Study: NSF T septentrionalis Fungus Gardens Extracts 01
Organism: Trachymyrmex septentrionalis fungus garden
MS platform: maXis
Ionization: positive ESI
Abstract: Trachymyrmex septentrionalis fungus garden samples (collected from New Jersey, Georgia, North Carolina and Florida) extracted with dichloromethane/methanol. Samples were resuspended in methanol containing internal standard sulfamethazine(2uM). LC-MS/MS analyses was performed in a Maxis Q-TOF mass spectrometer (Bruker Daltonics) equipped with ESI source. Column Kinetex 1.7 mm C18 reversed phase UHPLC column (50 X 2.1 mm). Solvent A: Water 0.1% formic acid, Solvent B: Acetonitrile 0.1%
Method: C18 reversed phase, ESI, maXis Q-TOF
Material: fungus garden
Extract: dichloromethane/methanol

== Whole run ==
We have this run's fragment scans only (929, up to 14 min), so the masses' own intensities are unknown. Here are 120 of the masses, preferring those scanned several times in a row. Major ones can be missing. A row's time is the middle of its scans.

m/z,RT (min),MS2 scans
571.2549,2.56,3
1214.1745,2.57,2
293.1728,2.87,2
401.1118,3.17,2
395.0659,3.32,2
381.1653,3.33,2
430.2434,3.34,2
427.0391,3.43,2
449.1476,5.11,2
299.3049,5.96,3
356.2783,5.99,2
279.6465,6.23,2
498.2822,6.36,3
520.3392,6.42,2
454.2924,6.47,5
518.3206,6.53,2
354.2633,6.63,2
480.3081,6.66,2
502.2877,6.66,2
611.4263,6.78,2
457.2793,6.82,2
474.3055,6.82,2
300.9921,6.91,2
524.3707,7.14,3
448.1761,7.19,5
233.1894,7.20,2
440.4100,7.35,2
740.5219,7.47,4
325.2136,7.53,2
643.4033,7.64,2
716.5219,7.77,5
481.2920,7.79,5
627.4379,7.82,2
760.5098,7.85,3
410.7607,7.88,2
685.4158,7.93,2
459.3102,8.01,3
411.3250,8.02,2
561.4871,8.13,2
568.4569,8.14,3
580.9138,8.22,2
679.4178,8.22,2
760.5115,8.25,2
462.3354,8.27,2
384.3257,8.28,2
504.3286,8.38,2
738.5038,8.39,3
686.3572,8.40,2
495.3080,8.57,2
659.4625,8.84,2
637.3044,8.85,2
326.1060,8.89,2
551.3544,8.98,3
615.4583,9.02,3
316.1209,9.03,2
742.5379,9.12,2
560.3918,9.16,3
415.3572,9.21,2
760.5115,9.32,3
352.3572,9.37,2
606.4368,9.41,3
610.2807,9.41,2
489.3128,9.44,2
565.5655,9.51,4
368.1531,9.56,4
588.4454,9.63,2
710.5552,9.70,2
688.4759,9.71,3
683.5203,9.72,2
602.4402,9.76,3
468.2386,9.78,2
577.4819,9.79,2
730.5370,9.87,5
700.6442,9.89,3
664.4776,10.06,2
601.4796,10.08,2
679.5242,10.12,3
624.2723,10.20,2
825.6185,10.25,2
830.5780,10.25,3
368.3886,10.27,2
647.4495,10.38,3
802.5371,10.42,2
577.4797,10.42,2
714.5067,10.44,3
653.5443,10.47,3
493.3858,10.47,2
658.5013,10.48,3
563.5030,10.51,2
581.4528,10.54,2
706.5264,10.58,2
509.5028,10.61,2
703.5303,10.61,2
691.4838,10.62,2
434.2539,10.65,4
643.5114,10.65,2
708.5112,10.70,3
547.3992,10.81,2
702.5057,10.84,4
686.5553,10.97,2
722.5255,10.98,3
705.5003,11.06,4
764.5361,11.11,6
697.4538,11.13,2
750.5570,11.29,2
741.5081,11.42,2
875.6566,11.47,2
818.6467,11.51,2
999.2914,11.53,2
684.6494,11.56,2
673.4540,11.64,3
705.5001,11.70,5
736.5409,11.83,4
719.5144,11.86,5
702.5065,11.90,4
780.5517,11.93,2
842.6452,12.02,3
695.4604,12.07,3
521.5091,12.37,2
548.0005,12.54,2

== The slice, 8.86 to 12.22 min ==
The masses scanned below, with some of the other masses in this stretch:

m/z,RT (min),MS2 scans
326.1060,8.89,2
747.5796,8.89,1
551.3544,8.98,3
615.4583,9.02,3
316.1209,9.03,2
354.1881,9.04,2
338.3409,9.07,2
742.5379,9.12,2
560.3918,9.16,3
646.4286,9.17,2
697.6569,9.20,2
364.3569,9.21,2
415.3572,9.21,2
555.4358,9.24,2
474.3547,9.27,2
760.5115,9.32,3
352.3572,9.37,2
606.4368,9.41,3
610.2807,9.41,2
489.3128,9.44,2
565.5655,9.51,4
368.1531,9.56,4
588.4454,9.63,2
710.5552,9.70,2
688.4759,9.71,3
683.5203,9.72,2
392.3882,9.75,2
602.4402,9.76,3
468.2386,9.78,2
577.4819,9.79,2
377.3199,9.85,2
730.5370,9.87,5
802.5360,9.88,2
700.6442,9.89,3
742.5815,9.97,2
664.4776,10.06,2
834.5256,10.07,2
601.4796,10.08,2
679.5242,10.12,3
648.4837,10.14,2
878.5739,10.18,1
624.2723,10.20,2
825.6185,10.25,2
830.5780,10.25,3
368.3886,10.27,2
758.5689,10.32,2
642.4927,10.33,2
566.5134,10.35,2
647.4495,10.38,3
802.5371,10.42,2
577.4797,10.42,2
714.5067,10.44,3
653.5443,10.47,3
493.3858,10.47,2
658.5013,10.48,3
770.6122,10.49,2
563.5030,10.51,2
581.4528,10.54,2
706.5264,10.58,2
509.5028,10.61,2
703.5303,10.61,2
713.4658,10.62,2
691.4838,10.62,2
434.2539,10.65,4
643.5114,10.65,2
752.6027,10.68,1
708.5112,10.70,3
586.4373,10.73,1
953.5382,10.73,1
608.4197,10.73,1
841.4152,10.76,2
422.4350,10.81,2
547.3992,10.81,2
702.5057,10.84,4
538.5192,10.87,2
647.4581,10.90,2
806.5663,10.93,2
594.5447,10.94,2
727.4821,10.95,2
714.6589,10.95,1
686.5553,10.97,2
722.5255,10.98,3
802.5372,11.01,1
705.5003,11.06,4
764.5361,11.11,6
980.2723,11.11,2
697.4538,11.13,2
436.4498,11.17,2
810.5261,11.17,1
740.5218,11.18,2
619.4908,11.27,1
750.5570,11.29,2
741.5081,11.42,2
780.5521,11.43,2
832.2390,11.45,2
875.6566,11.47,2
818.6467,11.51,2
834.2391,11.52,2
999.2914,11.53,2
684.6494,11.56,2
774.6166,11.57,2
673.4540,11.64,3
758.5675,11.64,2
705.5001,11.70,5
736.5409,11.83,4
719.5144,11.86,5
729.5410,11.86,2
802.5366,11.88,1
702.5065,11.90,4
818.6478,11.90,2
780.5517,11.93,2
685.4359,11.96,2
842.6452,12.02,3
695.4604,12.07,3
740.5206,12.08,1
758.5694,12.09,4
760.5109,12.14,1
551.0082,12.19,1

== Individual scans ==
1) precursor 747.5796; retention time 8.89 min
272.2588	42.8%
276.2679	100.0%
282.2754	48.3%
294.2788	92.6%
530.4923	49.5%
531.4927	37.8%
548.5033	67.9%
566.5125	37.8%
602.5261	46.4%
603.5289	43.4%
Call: Ion formula C41H80NO10+; adduct and structure open. Class: Sphingolipids. What was isolated is the M+1 isotope of that ion.

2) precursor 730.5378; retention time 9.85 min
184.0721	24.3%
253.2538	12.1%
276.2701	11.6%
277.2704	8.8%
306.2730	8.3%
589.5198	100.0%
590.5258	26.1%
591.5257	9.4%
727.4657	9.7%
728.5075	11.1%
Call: Ion formula C40H77NO8P+; adduct and structure open. Class: Glycerophospholipids.
Fragment ions:
  589.5198 = C38H69O4+

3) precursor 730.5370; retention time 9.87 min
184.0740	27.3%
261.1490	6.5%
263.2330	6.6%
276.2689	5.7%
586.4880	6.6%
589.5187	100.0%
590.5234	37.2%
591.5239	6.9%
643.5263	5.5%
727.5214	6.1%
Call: Ion formula C40H77NO8P+; adduct and structure open. Class: Glycerophospholipids.
Fragment ions:
  589.5187 = C38H69O4+
  276.2689 = C19H34N+
  261.1490 = C16H21O3+
  184.0740 = C5H15NO4P+

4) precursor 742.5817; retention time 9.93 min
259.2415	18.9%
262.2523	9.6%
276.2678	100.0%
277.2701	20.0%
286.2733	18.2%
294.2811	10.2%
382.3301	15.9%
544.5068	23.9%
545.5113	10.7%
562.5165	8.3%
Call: [M+H]+ of HexCer 36:2;O3, C42H79NO9.
Fragment ions:
  562.5165 = C36H68NO3+
  544.5068 = C36H66NO2+
  382.3301 = C23H44NO3+
  286.2733 = C17H36NO2+
  276.2678 = C19H34N+
  262.2523 = C18H32N+
  259.2415 = C19H31+

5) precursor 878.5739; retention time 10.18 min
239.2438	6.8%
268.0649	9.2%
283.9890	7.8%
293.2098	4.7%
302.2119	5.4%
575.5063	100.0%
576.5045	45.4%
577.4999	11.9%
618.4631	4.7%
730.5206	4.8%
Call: Best ion formula, uncertain: C45H85NO13P+.

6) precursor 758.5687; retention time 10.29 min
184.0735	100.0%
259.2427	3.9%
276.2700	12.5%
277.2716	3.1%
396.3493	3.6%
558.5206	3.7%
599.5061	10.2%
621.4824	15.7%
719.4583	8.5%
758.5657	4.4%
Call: Level 3: PC 34:2 | C42H80NO8P | [M+H]+.
Fragment ions:
  758.5657 = precursor
  621.4824 = C34H70O7P+
  184.0735 = C5H15NO4P+

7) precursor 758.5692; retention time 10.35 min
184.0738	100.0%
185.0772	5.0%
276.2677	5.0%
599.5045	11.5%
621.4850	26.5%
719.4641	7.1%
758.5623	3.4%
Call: [M+H]+ of PC 34:2, C42H80NO8P (rule-based lipid annotation). Only the total of carbons and double bonds is known.
Fragment ions:
  758.5623 = precursor
  599.5045 = C39H67O4+
  276.2677 = C19H34N+
  184.0738 = C5H15NO4P+

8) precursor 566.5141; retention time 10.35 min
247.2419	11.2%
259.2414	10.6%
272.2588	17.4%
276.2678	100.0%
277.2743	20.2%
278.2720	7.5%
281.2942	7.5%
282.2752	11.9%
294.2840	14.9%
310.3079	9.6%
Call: Ion formula C35H68NO4+; adduct and structure open.
Fragment ions:
  276.2678 = C19H34N+
  272.2588 = C16H34NO2+
  259.2414 = C19H31+
  247.2419 = C18H31+

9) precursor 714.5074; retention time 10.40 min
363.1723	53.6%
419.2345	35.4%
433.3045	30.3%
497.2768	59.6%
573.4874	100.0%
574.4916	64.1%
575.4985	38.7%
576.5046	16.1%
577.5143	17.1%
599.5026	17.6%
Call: Level 3: PE 34:3 | C39H72NO8P | [M+H]+.
Fragment ions:
  573.4874 = C37H65O4+

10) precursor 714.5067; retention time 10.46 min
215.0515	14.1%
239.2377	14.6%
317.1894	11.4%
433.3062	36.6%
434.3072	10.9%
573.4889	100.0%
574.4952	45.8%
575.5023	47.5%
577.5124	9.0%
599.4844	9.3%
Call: Fragments are those of a phosphatidylethanolamine. Mass fits PE 34:3, C39H72NO8P, as [M+H]+.
Fragment ions:
  575.5023 = C37H67O4+
  573.4889 = C37H65O4+
  433.3062 = C23H46O5P+
  317.1894 = C23H25O+
  239.2377 = C16H31O+

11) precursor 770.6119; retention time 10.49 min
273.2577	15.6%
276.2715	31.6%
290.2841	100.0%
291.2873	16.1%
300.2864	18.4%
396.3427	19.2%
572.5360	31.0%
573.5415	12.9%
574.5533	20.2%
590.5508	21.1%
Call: Likely formula C44H83NO9 ([M+H]+, ion C44H84NO9+).
Fragment ions:
  590.5508 = C38H72NO3+
  574.5533 = C38H72NO2+
  290.2841 = C20H36N+
  273.2577 = C20H33+

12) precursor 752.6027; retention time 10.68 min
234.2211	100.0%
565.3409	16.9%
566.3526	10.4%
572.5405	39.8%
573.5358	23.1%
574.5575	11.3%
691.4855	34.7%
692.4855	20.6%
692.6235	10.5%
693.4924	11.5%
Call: Probably HexCer 38:3;O2, C44H81NO8, as [M+H]+.
Fragment ions:
  574.5575 = C38H72NO2+
  572.5405 = C38H70NO2+
  234.2211 = C16H28N+

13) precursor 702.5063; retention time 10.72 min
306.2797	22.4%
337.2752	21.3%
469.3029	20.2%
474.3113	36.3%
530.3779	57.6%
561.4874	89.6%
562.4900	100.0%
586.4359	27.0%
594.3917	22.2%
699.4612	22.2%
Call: Level 3: PE 33:2 | C38H72NO8P | [M+H]+.
Fragment ions:
  586.4359 = C36H61NO3P+
  561.4874 = C36H65O4+
  306.2797 = C20H36NO+

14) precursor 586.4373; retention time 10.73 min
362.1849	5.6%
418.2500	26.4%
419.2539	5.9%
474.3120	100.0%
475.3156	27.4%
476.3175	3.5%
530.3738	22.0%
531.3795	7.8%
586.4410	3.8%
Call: Likely formula C36H60NO3P ([M+H]+, ion C36H61NO3P+). Class: Benzene and substituted derivatives.
Fragment ions:
  586.4410 = precursor
  530.3738 = C32H53NO3P+ (C4H8 lost)
  474.3120 = C28H45NO3P+
  418.2500 = C24H37NO3P+
Candidates for C36H60NO3P [M+H]+, with the chance of each:
  11% CCCCN(CCCC)P(=O)(Oc1ccc(C(C)(C)C)cc1C(C)(C)C)Oc1ccc(C(C)(C)C)cc1C(C)(C)C (in silico)
  3% CC(C)(C)c1cc(C(C)(C)C)c(OP(N)(=O)Oc2c(C(C)(C)C)cc(C(C)(C)C)cc2C(C)(C)C)c(C(C)(C)C)c1 (in silico)
  86% other

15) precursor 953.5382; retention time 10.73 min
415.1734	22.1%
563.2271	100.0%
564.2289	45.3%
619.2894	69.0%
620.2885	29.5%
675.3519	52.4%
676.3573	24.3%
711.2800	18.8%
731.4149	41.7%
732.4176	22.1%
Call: Best ion formula, uncertain: C56H74N4NaO8+. Another ion of the same compound would help confirm this.
Fragment ions:
  711.2800 = C40H40N4NaO7+
  620.2885 = C39H39N3NaO3+

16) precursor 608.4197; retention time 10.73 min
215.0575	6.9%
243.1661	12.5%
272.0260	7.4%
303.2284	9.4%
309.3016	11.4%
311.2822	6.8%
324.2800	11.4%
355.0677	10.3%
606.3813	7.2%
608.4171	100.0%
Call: Elutes with scan 14, and together they fit one molecule, C36H60NO3P, as [M+H]+ there and [M+Na]+ here. So this ion is probably C36H60NNaO3P+.

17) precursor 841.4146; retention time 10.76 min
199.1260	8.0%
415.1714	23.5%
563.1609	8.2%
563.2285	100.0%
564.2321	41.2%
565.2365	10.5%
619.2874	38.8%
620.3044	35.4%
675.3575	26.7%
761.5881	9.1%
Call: [M+H]+ of C49H60O12; best candidate, uncertain: CC(C)(C)c1cc(CCC(=O)OCC(COC(=O)CCc2ccc(O)cc2)(COC(=O)CCc2ccc(O)cc2)COC(=O)CCc2ccc(O)cc2)cc(C(C)(C)C)c1O. Class: Carboxylic acids and derivatives. A better scan would help confirm this.
Fragment ions:
  619.2874 = C36H43O9+
  563.2285 = C32H35O9+
Candidates for C49H60O12 [M+H]+, with the chance of each:
  59% CC(C)(C)c1cc(CCC(=O)OCC(COC(=O)CCc2ccc(O)cc2)(COC(=O)CCc2ccc(O)cc2)COC(=O)CCc2ccc(O)cc2)cc(C(C)(C)C)c1O
  41% other

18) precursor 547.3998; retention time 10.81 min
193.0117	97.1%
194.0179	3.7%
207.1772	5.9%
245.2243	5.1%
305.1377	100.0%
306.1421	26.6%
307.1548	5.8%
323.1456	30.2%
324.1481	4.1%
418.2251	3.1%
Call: Ion formula C33H55O6+; adduct and structure open. A better scan would help confirm this.

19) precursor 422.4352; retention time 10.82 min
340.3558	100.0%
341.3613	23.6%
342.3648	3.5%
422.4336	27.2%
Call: [M+H]+ of C28H55NO; probably N-cyclohexyldocosanamide, CCCCCCCCCCCCCCCCCCCCCC(=O)NC1CCCCC1 or a near isomer. Class: Fatty Acyls.
Fragment ions:
  422.4336 = precursor
  340.3558 = C22H46NO+ (C6H10 lost)

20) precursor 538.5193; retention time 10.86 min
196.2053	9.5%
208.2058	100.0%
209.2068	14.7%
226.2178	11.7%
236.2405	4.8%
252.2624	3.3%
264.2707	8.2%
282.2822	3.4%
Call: Tentatively the lipid Cer 34:1;O2 (C34H67NO3, [M+H]+). A better scan would help confirm this.
Fragment ions:
  208.2058 = C14H26N+
  196.2053 = C13H26N+

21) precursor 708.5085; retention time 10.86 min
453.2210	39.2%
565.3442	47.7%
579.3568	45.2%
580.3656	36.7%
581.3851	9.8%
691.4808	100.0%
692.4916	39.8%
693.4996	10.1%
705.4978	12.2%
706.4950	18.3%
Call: Precursor loses NH3 to 691.4808. Formula candidates: C46H66N3O3+, score 0.74. Under C46H66N3O3+: peaks explained: 691.4808 C46H63N2O3+, 579.3568 C38H47N2O3+, 565.3442 C37H45N2O3+. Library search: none.

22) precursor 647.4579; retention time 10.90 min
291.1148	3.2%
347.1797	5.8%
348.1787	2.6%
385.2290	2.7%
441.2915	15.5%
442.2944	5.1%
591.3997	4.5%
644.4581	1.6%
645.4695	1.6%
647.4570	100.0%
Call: [M+H]+ of C42H63O3P; a weak lead is Irgafos 168, CC(C)(C)c1ccc(OP(Oc2ccc(C(C)(C)C)cc2C(C)(C)C)Oc2ccc(C(C)(C)C)cc2C(C)(C)C)c(C(C)(C)C)c1 or something close to it. Class: Benzene and substituted derivatives.
Fragment ions:
  647.4570 = precursor
  347.1797 = C27H23+
  291.1148 = C16H20O3P+
Candidates for C42H63O3P [M+H]+, with the chance of each:
  43% Irgafos 168, CC(C)(C)c1ccc(OP(Oc2ccc(C(C)(C)C)cc2C(C)(C)C)Oc2ccc(C(C)(C)C)cc2C(C)(C)C)c(C(C)(C)C)c1
  4% tris(2,6-ditert-butylphenyl) phosphite, CC(C)(C)c1cccc(C(C)(C)C)c1OP(Oc1c(C(C)(C)C)cccc1C(C)(C)C)Oc1c(C(C)(C)C)cccc1C(C)(C)C
  53% other

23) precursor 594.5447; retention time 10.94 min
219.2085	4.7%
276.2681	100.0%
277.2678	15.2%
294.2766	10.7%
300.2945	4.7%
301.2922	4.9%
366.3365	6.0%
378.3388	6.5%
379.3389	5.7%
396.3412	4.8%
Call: Probably Cer 37:2;O3, C37H71NO4, as [M+H]+. A better scan would help confirm this.
Fragment ions:
  366.3365 = C23H44NO2+
  276.2681 = C19H34N+

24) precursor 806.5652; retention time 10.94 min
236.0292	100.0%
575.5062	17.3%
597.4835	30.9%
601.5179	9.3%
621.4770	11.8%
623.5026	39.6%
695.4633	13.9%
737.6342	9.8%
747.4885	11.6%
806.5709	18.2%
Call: Best ion formula, uncertain: C44H82NNaO8P+. Class: Glycerophospholipids.
Fragment ions:
  806.5709 = precursor
  236.0292 = C5H12NNaO6P+

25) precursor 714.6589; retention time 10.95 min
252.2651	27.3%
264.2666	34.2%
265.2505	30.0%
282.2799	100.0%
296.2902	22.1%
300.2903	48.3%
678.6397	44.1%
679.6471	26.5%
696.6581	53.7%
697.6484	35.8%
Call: Precursor loses 2 H2O to 678.6397. No confident formula. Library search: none.

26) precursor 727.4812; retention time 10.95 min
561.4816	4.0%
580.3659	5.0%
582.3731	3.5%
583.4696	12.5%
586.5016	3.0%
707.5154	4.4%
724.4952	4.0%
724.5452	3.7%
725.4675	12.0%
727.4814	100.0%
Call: Best ion formula, uncertain: C45H69NaO4P+. Another ion of the same compound would help confirm this.

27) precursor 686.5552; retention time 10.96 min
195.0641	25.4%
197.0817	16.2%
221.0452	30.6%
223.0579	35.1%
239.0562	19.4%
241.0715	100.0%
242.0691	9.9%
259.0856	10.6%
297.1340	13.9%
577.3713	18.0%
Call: Best ion formula, uncertain: C39H76NO8+. A better scan would help confirm this.
Fragment ions:
  297.1340 = C15H21O6+
  241.0715 = C11H13O6+
  221.0452 = C11H9O5+
  195.0641 = C10H11O4+

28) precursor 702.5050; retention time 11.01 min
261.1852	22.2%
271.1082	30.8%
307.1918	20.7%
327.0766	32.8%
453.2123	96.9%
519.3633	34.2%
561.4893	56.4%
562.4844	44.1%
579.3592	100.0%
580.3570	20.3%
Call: Fragments are those of a phosphatidylethanolamine. Mass fits PE 33:2, C38H72NO8P, as [M+H]+.
Fragment ions:
  562.4844 = C35H64NO4+
  561.4893 = C36H65O4+
  271.1082 = C13H20O4P+
  261.1852 = C17H25O2+

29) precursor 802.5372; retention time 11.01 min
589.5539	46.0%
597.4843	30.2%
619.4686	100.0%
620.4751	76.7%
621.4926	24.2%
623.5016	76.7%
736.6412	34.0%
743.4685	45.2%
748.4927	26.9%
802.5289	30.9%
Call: Tentatively the lipid PC 36:5 (C44H78NO8P, [M+Na]+). Another ion of the same compound would help confirm this.
Fragment ions:
  802.5289 = precursor
  620.4751 = C35H68NNaO4P+

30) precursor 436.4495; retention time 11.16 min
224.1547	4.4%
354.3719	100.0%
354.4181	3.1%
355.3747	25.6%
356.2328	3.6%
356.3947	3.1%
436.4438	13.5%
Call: Likely formula C29H57NO ([M+H]+, ion C29H58NO+).
Fragment ions:
  354.3719 = C23H48NO+ (C6H10 lost)

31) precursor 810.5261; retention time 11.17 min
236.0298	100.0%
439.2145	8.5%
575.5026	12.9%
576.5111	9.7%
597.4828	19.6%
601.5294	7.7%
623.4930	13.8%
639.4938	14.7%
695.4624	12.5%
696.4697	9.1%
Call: Best ion formula, uncertain: C44H77NO10P+.
Fragment ions:
  695.4624 = C39H68O8P+
  639.4938 = C34H72O8P+
  597.4828 = C32H70O7P+
  575.5026 = C37H67O4+

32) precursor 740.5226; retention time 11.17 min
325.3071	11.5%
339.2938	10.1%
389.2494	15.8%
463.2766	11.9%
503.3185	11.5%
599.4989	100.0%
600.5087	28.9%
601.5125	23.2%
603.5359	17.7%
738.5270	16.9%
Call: Lipid: PE 36:4 (C41H74NO8P, [M+H]+).
Fragment ions:
  603.5359 = C39H71O4+
  600.5087 = C35H71NO4P+

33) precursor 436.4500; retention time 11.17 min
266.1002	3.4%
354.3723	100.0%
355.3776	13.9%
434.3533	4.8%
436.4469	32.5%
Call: Ion formula C29H58NO+; adduct and structure open.
Fragment ions:
  436.4469 = precursor
  354.3723 = C23H48NO+ (C6H10 lost)

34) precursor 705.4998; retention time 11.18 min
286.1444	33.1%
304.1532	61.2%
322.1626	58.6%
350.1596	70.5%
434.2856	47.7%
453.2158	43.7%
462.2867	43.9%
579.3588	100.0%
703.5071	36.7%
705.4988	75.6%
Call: Best ion formula, uncertain: C45H70O4P+. A better scan would help confirm this.

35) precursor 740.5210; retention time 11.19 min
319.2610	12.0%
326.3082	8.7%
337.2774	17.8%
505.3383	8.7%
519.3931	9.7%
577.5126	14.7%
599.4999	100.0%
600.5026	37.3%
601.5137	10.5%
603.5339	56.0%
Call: Level 3: PE 36:4 | C41H74NO8P | [M+H]+.
Fragment ions:
  603.5339 = C39H71O4+
  599.4999 = C39H67O4+
  337.2774 = C24H35N+•

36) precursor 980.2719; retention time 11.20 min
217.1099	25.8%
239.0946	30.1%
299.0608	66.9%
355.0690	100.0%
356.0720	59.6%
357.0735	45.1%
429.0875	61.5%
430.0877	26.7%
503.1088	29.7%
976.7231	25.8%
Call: Reads as siloxane background ion. A better scan would help confirm this.

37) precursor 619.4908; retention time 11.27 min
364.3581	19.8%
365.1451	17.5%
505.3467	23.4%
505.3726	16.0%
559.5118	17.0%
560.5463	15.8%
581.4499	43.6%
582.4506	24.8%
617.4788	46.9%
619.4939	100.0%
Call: Best ion formula, uncertain: C38H67O6+. A better scan would help confirm this.

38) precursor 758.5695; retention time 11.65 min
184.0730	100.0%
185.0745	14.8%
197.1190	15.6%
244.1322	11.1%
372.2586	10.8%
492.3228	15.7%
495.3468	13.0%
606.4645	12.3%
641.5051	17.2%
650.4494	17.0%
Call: Fragments are those of a phosphatidylcholine. Mass fits PC 34:2, C42H80NO8P, as [M+H]+.
Fragment ions:
  641.5051 = C41H70O3P+
  606.4645 = C40H62O4+•
  495.3468 = C28H50NO4P+•
  244.1322 = C15H18NO2+
  197.1190 = C14H15N+•
  184.0730 = C5H15NO4P+

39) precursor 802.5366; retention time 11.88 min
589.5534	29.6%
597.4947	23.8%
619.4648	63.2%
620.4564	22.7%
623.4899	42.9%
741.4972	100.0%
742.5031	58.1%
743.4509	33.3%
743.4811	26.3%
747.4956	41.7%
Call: Best ion formula, uncertain: C44H78NNaO8P+. Another ion of the same compound would help confirm this.

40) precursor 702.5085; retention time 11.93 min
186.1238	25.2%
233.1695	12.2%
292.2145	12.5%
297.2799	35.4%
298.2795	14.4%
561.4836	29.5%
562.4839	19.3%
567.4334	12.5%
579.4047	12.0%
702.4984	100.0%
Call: Fragments are those of a phosphatidylethanolamine. Mass fits PE 33:2, C38H72NO8P, as [M+H]+.
Fragment ions:
  702.4984 = precursor
  562.4839 = C35H64NO4+
  297.2799 = C19H37O2+

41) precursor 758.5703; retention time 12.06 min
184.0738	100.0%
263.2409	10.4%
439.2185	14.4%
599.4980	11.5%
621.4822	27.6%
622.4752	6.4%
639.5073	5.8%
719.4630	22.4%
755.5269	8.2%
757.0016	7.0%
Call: Fragments are those of a phosphatidylcholine. Mass fits PC 34:2, C42H80NO8P, as [M+H]+.
Fragment ions:
  621.4822 = C34H70O7P+
  184.0738 = C5H15NO4P+

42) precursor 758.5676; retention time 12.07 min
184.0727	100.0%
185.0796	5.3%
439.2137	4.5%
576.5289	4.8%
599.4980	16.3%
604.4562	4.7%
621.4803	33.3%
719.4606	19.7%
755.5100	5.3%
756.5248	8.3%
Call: Lipid: PC 34:2 (C42H80NO8P, [M+H]+).
Fragment ions:
  184.0727 = C5H15NO4P+

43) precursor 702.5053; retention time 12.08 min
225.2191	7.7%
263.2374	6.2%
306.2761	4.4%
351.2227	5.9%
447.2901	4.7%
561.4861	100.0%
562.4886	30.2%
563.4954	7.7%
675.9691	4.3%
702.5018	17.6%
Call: Level 3: PE 33:2 | C38H72NO8P | [M+H]+. Sum composition; the individual chains are not resolved.
Fragment ions:
  702.5018 = precursor
  561.4861 = C36H65O4+
  263.2374 = C18H31O+

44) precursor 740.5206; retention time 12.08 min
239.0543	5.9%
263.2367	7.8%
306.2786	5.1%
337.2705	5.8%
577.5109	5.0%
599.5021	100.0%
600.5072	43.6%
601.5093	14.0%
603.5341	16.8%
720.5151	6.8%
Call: Lipid: PE 36:4 (C41H74NO8P, [M+H]+).
Fragment ions:
  603.5341 = C39H71O4+
  599.5021 = C39H67O4+
  306.2786 = C20H36NO+
  263.2367 = C18H31O+

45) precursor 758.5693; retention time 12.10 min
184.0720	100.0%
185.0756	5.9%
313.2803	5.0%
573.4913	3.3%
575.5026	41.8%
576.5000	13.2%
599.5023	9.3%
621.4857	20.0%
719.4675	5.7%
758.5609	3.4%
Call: PC 34:2, C42H80NO8P, [M+H]+; phosphatidylcholine by its class-specific fragments.
Fragment ions:
  758.5609 = precursor
  599.5023 = C39H67O4+
  576.5000 = C36H66NO4+
  575.5026 = C37H67O4+

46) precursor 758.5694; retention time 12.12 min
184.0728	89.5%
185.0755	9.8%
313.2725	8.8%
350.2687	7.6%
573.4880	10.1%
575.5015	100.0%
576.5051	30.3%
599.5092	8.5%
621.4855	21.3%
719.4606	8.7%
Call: Fragments are those of a phosphatidylcholine. Mass fits PC 34:2, C42H80NO8P, as [M+H]+.
Fragment ions:
  575.5015 = C37H67O4+
  573.4880 = C37H65O4+
  350.2687 = C21H36NO3+
  313.2725 = C19H37O3+
  184.0728 = C5H15NO4P+

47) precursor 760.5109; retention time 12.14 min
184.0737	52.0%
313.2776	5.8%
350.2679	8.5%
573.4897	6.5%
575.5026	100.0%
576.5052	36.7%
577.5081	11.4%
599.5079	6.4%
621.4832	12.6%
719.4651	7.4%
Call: phosphatidylserine; PS 34:2; C40H74NO10P; [M+H]+.
Fragment ions:
  621.4832 = C34H70O7P+
  575.5026 = C37H67O4+
  573.4897 = C37H65O4+
  350.2679 = C21H36NO3+

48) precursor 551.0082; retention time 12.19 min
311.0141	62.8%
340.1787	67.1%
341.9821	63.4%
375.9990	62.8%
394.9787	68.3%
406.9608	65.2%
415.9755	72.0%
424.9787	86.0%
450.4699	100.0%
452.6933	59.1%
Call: Reads as inorganic or metal-containing ion.

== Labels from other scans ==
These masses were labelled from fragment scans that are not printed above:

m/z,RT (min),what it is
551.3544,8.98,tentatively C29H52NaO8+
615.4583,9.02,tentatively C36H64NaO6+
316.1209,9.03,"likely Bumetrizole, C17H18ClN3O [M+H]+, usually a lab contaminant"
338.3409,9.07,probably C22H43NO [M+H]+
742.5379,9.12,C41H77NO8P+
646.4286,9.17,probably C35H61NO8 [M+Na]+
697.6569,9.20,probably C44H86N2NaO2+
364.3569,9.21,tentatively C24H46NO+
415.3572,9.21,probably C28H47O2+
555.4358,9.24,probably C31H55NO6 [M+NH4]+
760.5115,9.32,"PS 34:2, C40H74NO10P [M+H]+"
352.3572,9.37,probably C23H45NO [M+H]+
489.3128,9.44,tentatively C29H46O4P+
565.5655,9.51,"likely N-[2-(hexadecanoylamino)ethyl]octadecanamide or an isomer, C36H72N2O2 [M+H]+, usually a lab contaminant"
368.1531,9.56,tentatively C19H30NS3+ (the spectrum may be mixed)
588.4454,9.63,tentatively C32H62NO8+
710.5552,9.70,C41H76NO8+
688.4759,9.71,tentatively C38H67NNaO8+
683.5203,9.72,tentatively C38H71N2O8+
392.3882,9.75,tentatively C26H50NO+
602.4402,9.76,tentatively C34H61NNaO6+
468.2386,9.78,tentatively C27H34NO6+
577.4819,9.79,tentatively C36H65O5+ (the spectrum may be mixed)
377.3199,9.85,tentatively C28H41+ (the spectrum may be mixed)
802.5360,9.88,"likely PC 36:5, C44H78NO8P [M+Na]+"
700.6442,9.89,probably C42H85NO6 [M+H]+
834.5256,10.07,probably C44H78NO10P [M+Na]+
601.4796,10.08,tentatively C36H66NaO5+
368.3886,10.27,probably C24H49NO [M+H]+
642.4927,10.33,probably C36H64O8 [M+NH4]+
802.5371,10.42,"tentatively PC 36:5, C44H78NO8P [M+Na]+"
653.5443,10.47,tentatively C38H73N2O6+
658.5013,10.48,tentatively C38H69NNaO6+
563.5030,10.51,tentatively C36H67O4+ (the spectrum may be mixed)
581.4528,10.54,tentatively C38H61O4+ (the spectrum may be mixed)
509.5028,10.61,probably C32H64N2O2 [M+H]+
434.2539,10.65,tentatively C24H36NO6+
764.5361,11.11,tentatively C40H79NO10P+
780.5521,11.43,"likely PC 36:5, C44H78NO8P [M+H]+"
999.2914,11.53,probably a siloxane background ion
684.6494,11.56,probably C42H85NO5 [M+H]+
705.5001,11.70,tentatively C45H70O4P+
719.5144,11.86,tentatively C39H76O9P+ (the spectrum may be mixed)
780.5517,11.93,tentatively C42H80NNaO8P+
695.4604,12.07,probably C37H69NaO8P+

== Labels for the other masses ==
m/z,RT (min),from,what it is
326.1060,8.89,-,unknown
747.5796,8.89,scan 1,perhaps an isotope peak of C41H80NO10+
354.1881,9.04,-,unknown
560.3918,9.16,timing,probably [M+Na]+ of the molecule that gives 555.4358 (C31H55NO6)
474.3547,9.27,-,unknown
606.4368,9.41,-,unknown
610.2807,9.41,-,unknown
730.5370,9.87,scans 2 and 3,C40H77NO8P+
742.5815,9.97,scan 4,"HexCer 36:2;O3, C42H79NO9 [M+H]+"
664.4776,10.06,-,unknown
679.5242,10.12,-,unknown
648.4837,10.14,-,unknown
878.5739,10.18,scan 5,tentatively C45H85NO13P+
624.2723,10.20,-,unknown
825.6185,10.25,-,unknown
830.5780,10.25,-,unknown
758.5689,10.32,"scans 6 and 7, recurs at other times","PC 34:2, C42H80NO8P [M+H]+ (perhaps background, or a peak's tail)"
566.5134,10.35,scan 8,C35H68NO4+
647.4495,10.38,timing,probably [M+Na]+ of the molecule that gives 642.4927 (C36H64O8)
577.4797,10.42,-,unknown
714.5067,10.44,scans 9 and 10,"PE 34:3, C39H72NO8P [M+H]+"
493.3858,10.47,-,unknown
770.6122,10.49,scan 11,probably C44H83NO9 [M+H]+
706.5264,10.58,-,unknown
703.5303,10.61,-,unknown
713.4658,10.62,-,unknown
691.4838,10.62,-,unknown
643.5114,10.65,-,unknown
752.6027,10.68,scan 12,"likely HexCer 38:3;O2, C44H81NO8 [M+H]+"
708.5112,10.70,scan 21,unknown
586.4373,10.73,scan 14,probably C36H60NO3P [M+H]+
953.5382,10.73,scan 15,tentatively C56H74N4NaO8+
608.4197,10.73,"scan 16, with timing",probably [M+Na]+ of the molecule that gives 586.4373 (C36H60NO3P)
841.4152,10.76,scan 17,"tentatively CC(C)(C)c1cc(CCC(=O)OCC(COC(=O)CCc2ccc(O)cc2)(COC(=O)CCc2ccc(O)cc2)COC(=O)CCc2ccc(O)cc2)cc(C(C)(C)C)c1O, C49H60O12 [M+H]+, usually a lab contaminant"
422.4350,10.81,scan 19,"likely N-cyclohexyldocosanamide or an isomer, C28H55NO [M+H]+, usually a lab contaminant"
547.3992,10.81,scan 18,probably C33H55O6+
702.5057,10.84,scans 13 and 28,"PE 33:2, C38H72NO8P [M+H]+"
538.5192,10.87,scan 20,"tentatively Cer 34:1;O2, C34H67NO3 [M+H]+"
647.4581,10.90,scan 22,"tentatively Irgafos 168 or an isomer, C42H63O3P [M+H]+, usually a lab contaminant"
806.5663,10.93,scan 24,tentatively C44H82NNaO8P+
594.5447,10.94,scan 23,"likely Cer 37:2;O3, C37H71NO4 [M+H]+"
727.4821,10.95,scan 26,tentatively C45H69NaO4P+
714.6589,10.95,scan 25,unknown
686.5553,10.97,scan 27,tentatively C39H76NO8+
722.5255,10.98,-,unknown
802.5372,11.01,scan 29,"tentatively PC 36:5, C44H78NO8P [M+Na]+"
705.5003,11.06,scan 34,tentatively C45H70O4P+
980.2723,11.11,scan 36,probably a siloxane background ion
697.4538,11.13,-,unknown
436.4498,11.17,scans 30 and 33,probably C29H57NO [M+H]+
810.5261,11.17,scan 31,tentatively C44H77NO10P+
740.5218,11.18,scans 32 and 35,"PE 36:4, C41H74NO8P [M+H]+"
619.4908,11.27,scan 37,tentatively C38H67O6+
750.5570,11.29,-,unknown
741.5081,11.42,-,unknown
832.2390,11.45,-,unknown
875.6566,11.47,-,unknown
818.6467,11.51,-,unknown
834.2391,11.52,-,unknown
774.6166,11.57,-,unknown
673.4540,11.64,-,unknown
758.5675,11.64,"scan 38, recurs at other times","PC 34:2, C42H80NO8P [M+H]+ (perhaps background, or a peak's tail)"
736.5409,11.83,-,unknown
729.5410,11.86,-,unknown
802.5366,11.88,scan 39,tentatively C44H78NNaO8P+
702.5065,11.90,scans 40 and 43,"PE 33:2, C38H72NO8P [M+H]+"
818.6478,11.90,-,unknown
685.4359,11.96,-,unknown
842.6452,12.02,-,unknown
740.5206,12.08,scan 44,"PE 36:4, C41H74NO8P [M+H]+"
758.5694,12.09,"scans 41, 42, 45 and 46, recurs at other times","PC 34:2, C42H80NO8P [M+H]+ (perhaps background, or a peak's tail)"
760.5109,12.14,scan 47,"PS 34:2, C40H74NO10P [M+H]+"
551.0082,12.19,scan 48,probably an inorganic or metal-containing ion

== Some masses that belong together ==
- At 9.24 min, 2 masses probably come from one molecule, C31H55NO6: 555.4358 [M+NH4]+ and 560.3918 [M+Na]+.
- At 10.33 min, 2 masses probably come from one molecule, C36H64O8: 642.4927 [M+NH4]+ and 647.4495 [M+Na]+.
- At 10.73 min, 2 masses probably come from one molecule, C36H60NO3P: 586.4373 [M+H]+ and 608.4197 [M+Na]+.